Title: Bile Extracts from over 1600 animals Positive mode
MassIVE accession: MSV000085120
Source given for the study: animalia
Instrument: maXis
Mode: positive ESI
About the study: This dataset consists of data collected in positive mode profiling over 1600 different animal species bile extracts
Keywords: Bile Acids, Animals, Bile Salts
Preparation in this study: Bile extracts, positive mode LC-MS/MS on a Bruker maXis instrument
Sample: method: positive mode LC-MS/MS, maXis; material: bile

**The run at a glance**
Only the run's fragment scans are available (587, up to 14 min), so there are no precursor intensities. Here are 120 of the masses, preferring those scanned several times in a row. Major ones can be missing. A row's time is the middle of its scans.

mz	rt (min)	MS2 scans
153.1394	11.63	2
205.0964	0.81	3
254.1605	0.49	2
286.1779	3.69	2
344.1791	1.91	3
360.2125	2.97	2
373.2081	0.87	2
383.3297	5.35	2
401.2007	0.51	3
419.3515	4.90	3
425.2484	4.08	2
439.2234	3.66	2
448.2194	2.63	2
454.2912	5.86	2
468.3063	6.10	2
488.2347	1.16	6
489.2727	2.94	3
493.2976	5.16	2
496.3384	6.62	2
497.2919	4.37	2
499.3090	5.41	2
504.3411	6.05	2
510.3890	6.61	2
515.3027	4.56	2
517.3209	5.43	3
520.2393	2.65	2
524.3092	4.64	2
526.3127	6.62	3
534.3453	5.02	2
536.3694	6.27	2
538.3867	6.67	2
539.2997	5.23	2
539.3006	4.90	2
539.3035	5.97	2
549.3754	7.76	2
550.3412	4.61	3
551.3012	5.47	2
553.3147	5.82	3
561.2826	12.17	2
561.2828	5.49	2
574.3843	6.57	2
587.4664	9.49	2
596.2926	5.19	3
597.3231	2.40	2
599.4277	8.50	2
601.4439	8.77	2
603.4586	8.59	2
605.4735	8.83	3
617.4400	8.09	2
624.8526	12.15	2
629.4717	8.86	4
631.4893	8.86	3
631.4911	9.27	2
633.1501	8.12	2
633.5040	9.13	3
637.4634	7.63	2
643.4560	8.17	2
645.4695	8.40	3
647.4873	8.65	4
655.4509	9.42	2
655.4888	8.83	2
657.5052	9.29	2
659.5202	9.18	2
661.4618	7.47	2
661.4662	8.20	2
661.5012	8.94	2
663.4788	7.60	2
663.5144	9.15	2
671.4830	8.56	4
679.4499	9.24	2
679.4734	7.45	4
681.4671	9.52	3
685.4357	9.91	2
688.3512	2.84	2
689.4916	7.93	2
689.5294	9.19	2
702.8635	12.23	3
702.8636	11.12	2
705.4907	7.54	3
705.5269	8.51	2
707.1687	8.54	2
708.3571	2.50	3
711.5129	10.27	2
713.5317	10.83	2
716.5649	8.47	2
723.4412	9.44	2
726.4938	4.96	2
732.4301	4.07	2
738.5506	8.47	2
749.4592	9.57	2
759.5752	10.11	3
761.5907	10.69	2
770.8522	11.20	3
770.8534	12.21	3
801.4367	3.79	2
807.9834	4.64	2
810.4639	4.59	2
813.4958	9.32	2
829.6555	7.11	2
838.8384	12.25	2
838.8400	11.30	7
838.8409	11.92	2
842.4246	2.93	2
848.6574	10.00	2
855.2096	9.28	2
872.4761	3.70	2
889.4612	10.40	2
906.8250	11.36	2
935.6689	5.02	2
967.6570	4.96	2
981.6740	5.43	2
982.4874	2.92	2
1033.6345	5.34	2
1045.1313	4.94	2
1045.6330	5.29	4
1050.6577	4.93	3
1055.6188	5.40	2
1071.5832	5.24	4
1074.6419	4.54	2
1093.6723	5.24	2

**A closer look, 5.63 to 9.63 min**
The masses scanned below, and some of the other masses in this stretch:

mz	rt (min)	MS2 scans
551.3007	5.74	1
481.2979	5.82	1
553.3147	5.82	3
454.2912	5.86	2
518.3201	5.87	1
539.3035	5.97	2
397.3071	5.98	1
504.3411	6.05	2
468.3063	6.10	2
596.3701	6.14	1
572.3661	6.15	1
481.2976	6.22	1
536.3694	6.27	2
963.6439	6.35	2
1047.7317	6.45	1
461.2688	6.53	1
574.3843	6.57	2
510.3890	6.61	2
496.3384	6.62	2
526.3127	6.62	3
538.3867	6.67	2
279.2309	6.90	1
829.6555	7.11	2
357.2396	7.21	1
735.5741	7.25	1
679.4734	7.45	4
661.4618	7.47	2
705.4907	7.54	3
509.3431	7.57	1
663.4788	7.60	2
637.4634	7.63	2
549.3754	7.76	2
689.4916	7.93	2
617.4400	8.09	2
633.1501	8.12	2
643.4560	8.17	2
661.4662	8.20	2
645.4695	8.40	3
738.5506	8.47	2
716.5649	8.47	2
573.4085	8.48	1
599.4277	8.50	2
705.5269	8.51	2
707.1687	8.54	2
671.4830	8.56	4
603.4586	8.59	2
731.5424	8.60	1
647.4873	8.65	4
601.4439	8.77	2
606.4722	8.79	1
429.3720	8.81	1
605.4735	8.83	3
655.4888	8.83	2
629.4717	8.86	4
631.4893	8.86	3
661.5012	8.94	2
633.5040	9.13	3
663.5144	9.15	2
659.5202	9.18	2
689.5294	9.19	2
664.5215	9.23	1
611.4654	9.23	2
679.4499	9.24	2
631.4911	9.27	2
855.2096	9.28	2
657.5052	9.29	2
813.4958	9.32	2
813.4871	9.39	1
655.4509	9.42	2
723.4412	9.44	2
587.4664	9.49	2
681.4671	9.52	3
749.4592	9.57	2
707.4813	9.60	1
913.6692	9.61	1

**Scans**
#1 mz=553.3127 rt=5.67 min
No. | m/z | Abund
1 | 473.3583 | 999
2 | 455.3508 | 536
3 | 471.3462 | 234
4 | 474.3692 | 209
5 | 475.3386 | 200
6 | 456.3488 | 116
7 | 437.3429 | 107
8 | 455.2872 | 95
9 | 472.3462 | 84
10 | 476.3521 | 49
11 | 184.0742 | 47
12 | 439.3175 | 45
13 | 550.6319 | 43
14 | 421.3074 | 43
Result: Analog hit: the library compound | CC(CCCC(C)(O)COS(=O)(=O)O)C1CCC2C3C(O)CC4CC(O)CCC4(C)C3CC(O)C12C | [M+Na]+ | delta -1.9793 | +CH2 -O. 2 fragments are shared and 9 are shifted. Likely C28H50O7S, observed as [M+Na]+. The formula is firmer than the structure.
Peak assignments: 475.3386: C27H48NaO5+ | 473.3583: C28H50NaO4+ | 471.3462: C28H48NaO4+ | 455.3508: C28H48NaO3+

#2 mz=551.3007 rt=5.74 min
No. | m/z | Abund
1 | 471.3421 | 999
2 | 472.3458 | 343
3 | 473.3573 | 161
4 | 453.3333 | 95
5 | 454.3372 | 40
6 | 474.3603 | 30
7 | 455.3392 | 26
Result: C28H48NaO7S+; most likely C28H48O7S as [M+Na]+. No structure assigned. Class: Steroids and steroid derivatives.
Peak assignments: 471.3421: C28H48NaO4+ | 453.3333: C28H46NaO3+

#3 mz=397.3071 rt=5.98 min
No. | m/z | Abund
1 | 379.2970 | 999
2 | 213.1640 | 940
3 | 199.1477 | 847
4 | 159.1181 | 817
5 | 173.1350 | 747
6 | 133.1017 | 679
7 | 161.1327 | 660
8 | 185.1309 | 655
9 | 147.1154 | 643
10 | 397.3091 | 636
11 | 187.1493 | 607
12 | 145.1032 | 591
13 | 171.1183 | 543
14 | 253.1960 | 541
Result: Ion formula C27H41O2+; adduct and structure open. Class: Steroids and steroid derivatives.
Peak assignments: 397.3091: precursor | 379.2970: C27H39O+ | 253.1960: C19H25+ | 213.1640: C16H21+ | 199.1477: C15H19+ | 187.1493: C14H19+ | 185.1309: C14H17+ | 161.1327: C12H17+ | 159.1181: C12H15+ | 147.1154: C11H15+ | 133.1017: C10H13+

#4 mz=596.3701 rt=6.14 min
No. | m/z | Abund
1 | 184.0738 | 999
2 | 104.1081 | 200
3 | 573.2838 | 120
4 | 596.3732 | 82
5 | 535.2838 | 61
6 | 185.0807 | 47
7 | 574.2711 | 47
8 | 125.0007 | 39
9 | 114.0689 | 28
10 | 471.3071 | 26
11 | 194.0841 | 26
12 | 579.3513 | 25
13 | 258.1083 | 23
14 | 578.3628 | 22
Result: [M+H]+ of LPC 24:6, C32H54NO7P (rule-based lipid annotation). The chain is known only by its carbons and double bonds.
Peak assignments: 596.3732: precursor | 185.0807: C9H13O4+ | 104.1081: C5H14NO+

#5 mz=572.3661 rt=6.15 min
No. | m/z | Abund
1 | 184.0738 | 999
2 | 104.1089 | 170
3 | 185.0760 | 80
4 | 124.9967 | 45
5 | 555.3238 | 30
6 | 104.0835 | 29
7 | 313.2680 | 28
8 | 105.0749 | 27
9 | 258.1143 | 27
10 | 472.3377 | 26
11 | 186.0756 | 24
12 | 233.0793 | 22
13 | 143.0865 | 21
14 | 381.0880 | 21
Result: [M+H]+ of C30H54NO7P. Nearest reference: LPC 22:4; the fit is partial. Double-bond position and branching are not determined. Class: lysophosphatidylcholine.
Peak assignments: 258.1143: C15H16NO3+

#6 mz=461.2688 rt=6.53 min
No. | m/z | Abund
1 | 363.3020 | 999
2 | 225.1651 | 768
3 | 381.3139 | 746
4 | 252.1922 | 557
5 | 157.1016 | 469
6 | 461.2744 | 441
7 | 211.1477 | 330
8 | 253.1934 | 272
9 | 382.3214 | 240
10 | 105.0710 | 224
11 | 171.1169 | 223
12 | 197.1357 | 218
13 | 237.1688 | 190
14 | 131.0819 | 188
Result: Losses from the precursor: SO3 to 381.3139. Small ions: 171.1169 C13H15+, 157.1016 C12H13+.

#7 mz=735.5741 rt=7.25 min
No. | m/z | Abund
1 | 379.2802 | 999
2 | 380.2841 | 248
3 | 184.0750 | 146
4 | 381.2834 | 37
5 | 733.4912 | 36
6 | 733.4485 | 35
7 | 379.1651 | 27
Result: Ion formula C42H80NaO8+; adduct and structure open. Class: Glycerolipids.

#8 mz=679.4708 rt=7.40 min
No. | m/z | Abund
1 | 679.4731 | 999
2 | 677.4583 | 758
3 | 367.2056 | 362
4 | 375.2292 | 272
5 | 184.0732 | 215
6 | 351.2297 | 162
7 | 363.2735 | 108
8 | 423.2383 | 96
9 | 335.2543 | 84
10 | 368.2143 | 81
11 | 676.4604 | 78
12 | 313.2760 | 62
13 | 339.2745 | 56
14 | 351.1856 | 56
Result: Ion formula probably C37H68NaO9+. A better scan would help confirm this.

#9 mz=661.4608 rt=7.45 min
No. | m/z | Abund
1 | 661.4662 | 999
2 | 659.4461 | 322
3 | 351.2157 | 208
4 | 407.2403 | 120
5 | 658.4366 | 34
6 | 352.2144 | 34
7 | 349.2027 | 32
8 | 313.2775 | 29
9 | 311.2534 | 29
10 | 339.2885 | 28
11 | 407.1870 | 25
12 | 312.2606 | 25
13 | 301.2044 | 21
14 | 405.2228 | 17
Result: Ion formula probably C37H66NaO8+. Another ion of the same compound would help confirm this.
Peak assignments: 661.4662: precursor | 405.2228: C21H34NaO6+ | 349.2027: C20H29O5+ | 311.2534: C17H36NaO3+

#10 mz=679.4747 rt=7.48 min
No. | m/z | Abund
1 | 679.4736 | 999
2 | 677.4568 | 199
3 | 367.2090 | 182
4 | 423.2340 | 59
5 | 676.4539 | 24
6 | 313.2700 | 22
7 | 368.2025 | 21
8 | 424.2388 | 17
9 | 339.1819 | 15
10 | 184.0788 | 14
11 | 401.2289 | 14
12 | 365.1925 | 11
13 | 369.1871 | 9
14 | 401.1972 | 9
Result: Ion formula probably C37H68NaO9+.
Peak assignments: 679.4736: precursor | 423.2340: C21H36NaO7+ | 339.1819: C18H27O6+

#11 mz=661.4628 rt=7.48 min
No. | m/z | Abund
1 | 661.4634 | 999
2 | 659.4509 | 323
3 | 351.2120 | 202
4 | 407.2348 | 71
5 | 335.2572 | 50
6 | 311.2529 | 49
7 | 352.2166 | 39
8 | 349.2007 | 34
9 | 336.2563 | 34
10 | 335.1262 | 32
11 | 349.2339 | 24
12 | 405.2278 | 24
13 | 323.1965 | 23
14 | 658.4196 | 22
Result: Ion formula probably C37H66NaO8+. Another ion of the same compound would help confirm this.

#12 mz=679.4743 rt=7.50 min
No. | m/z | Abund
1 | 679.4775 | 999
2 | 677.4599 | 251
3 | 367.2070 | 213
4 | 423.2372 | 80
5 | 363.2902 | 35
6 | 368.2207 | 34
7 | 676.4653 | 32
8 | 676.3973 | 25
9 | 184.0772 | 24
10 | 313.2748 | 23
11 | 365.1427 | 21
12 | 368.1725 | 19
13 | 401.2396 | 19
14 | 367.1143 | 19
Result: Ion formula probably C37H68NaO9+. A better scan would help confirm this.
Peak assignments: 679.4775: precursor | 423.2372: C21H36NaO7+ | 363.2902: C23H39O3+ | 313.2748: C19H37O3+

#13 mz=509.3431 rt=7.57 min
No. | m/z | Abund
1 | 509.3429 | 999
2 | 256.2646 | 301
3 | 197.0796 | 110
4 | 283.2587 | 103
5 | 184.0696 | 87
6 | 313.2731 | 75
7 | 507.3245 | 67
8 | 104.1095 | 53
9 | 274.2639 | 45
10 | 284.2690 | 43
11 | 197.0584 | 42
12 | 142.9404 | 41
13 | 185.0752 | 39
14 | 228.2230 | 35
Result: No annotation.

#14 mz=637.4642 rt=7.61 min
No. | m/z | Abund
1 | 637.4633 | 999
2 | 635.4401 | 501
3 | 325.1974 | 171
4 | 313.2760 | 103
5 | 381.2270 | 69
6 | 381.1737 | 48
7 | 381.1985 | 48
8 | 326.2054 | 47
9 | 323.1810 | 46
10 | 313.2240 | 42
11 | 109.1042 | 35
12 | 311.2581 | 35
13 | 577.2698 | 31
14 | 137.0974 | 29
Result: Small ions: 137.0974 C9H13O+.

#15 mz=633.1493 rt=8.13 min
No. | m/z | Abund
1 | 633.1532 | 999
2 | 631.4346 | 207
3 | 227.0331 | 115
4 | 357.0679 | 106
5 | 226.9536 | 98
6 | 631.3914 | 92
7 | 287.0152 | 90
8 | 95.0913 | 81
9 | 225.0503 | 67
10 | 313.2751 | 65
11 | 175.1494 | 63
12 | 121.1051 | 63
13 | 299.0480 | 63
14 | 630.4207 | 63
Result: Reads as siloxane background ion. A better scan would help confirm this.

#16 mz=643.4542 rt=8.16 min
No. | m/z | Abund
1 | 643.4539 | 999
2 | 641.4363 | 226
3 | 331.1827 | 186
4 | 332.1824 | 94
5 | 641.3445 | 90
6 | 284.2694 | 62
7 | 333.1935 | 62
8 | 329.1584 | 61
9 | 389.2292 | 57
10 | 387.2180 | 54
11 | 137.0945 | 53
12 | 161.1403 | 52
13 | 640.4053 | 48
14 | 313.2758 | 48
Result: Small ions: 161.1403 C6H17N4O+.

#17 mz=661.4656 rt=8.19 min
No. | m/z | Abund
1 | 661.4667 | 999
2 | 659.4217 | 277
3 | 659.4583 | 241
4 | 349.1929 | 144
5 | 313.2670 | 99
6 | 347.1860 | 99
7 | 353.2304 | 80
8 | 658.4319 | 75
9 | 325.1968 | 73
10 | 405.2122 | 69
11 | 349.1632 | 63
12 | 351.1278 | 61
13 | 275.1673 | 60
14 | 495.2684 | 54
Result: Unknown.

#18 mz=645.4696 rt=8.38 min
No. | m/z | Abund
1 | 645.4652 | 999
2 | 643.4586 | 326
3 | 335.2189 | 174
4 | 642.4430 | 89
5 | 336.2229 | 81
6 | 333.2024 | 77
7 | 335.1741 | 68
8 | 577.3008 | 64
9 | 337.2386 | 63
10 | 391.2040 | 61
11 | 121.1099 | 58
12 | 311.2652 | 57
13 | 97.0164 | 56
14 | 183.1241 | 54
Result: Ion formula probably C39H65O7+. A better scan would help confirm this.

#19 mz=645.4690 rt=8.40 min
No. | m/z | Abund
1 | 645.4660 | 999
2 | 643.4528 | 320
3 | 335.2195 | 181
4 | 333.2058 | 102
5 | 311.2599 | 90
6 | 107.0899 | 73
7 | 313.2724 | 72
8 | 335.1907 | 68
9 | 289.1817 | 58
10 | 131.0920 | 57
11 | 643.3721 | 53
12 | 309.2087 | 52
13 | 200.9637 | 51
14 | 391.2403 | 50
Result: Ion formula probably C39H65O7+. A better scan would help confirm this.

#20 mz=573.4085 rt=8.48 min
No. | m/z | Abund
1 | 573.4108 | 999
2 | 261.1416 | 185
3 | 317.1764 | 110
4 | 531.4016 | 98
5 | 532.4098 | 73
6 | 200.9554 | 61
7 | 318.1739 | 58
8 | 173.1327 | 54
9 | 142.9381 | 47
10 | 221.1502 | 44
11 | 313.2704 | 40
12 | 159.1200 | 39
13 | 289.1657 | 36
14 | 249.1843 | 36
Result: Ion formula C33H58NaO6+; adduct and structure open. A better scan would help confirm this.

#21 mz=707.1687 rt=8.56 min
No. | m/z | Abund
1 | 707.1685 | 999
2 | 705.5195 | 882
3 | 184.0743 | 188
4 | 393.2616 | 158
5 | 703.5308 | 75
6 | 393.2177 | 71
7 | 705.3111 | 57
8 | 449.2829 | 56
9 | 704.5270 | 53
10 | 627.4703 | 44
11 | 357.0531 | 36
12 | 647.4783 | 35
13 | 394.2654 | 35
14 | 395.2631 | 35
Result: Reads as siloxane background ion. A better scan would help confirm this.

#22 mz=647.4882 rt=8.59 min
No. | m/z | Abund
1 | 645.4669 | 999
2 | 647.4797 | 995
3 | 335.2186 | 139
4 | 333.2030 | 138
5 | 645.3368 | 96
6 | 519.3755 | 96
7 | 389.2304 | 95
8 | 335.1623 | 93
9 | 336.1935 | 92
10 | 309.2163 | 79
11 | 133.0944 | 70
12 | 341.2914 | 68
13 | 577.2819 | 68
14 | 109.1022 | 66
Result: Ion formula C37H68NaO7+; adduct and structure open. A better scan would help confirm this.

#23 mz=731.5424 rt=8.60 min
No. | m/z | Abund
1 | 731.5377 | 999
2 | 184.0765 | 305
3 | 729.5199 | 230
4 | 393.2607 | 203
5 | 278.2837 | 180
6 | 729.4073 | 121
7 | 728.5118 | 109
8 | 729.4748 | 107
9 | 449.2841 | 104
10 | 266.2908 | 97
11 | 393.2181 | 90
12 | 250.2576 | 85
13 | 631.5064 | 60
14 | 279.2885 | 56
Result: Ion formula probably C40H77NO8P+. What was isolated is the M+1 isotope of that ion.

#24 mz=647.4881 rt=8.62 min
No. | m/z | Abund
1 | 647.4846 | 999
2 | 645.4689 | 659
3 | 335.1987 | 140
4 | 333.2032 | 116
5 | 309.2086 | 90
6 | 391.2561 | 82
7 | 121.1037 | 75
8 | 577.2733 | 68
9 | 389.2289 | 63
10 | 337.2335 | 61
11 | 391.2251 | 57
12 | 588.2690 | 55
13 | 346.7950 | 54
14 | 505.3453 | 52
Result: Ion formula C37H68NaO7+; adduct and structure open. A better scan would help confirm this.

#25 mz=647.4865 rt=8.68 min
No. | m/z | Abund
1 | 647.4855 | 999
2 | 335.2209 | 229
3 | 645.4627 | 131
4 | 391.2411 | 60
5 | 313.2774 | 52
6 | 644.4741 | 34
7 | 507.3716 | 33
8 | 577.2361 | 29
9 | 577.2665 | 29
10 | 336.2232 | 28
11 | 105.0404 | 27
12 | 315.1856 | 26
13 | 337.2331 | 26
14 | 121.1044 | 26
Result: Ion formula C37H68NaO7+; adduct and structure open. A better scan would help confirm this.

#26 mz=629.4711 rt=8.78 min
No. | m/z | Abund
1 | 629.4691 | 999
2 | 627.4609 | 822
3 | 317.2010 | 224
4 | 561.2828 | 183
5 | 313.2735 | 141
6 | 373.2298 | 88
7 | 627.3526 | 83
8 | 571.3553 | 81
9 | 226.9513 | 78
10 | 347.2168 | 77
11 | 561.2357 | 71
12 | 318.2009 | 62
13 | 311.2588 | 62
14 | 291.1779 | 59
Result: Ion formula probably C37H66NaO6+. Another ion of the same compound would help confirm this.

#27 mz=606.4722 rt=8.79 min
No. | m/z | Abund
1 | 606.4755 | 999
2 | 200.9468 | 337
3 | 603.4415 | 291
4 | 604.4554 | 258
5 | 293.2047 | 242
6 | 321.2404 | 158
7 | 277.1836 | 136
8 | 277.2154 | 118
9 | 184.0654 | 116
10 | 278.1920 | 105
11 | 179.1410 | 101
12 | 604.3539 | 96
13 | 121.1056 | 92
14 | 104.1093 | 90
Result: Ion formula probably C36H64NO6+.

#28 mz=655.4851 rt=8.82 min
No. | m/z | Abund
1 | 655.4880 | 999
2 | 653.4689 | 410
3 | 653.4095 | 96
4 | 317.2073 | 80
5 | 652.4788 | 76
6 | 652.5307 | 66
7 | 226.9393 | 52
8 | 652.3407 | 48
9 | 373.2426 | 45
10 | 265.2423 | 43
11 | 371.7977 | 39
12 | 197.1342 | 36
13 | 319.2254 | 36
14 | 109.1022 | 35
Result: Ion formula probably C39H68NaO6+. A better scan would help confirm this.

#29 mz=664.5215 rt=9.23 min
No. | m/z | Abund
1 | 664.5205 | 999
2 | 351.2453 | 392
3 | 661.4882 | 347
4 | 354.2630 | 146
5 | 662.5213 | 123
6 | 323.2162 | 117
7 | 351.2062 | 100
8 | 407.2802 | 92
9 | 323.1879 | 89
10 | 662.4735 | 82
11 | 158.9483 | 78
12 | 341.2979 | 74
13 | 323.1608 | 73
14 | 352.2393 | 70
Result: Ion formula probably C38H72NaO7+. What was isolated is the M+1 isotope of that ion.

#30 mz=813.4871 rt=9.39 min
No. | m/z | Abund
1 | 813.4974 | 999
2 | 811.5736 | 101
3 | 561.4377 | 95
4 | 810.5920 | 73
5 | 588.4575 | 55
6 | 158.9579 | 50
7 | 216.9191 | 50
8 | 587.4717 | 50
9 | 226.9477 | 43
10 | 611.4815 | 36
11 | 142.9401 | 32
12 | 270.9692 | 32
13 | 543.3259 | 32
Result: Ion formula probably C45H75KO8P+. Another ion of the same compound would help confirm this.

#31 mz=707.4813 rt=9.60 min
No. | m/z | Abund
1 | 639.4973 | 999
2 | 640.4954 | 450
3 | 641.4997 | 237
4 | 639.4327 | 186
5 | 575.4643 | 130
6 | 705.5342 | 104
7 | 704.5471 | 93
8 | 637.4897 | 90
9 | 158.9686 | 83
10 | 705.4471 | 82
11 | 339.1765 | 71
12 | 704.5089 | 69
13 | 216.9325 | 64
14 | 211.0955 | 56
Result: Tentative formulas, best first: C37H72O10P+, score 0.23.

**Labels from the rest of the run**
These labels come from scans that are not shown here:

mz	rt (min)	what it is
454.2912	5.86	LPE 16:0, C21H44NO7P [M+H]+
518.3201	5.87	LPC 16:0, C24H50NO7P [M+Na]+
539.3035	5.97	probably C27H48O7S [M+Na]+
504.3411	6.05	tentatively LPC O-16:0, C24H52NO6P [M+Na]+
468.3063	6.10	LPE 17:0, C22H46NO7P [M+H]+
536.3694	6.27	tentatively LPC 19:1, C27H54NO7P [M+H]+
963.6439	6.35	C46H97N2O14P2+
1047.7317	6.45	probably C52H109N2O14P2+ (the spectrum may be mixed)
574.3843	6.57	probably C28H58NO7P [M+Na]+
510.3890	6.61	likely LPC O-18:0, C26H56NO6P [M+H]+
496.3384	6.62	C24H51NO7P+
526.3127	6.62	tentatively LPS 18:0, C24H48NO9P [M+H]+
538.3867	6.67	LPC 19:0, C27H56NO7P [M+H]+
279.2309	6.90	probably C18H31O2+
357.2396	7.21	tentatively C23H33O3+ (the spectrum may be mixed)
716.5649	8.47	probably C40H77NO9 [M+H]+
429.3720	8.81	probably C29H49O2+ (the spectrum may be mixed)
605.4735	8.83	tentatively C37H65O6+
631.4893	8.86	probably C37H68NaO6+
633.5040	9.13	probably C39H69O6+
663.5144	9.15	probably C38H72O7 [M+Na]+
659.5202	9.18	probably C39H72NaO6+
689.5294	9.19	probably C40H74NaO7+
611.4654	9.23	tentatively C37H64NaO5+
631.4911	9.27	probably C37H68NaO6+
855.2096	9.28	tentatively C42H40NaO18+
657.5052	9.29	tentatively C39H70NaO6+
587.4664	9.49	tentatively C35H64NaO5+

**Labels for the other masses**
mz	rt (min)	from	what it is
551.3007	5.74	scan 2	probably C28H48O7S [M+Na]+
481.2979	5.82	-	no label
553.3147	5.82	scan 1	probably C28H50O7S [M+Na]+
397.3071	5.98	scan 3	C27H41O2+
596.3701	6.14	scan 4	LPC 24:6, C32H54NO7P [M+H]+
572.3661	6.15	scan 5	tentatively LPC 22:4 or an isomer, C30H54NO7P [M+H]+
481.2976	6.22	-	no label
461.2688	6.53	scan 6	no label
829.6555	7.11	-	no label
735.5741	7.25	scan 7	C42H80NaO8+
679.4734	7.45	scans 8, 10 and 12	tentatively C37H68NaO9+
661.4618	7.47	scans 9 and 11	tentatively C37H66NaO8+
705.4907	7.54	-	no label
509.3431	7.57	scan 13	no label
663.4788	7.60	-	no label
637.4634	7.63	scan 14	no label
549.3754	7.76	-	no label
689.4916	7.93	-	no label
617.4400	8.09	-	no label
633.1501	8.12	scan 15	probably a siloxane background ion
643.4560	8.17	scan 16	no label
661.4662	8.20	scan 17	no label
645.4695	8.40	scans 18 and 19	tentatively C39H65O7+
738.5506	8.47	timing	probably [M+Na]+ of the molecule that gives 716.5649 (C40H77NO9)
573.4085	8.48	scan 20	probably C33H58NaO6+
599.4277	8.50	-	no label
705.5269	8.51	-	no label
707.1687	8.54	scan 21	probably a siloxane background ion
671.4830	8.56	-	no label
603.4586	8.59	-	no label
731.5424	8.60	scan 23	perhaps an isotope peak of C40H77NO8P+
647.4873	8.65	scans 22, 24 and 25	probably C37H68NaO7+
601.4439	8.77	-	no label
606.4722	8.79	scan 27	tentatively C36H64NO6+
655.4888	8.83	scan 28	tentatively C39H68NaO6+
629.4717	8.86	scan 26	tentatively C37H66NaO6+
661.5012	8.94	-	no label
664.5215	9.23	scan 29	perhaps an isotope peak of C38H72NaO7+
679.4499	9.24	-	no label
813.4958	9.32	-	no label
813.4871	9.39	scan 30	tentatively C45H75KO8P+
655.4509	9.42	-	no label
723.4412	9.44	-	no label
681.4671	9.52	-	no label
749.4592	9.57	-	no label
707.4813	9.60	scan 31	no label
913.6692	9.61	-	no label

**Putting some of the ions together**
- At 8.47 min, 2 masses probably come from one molecule, C40H77NO9: 716.5649 [M+H]+ and 738.5506 [M+Na]+.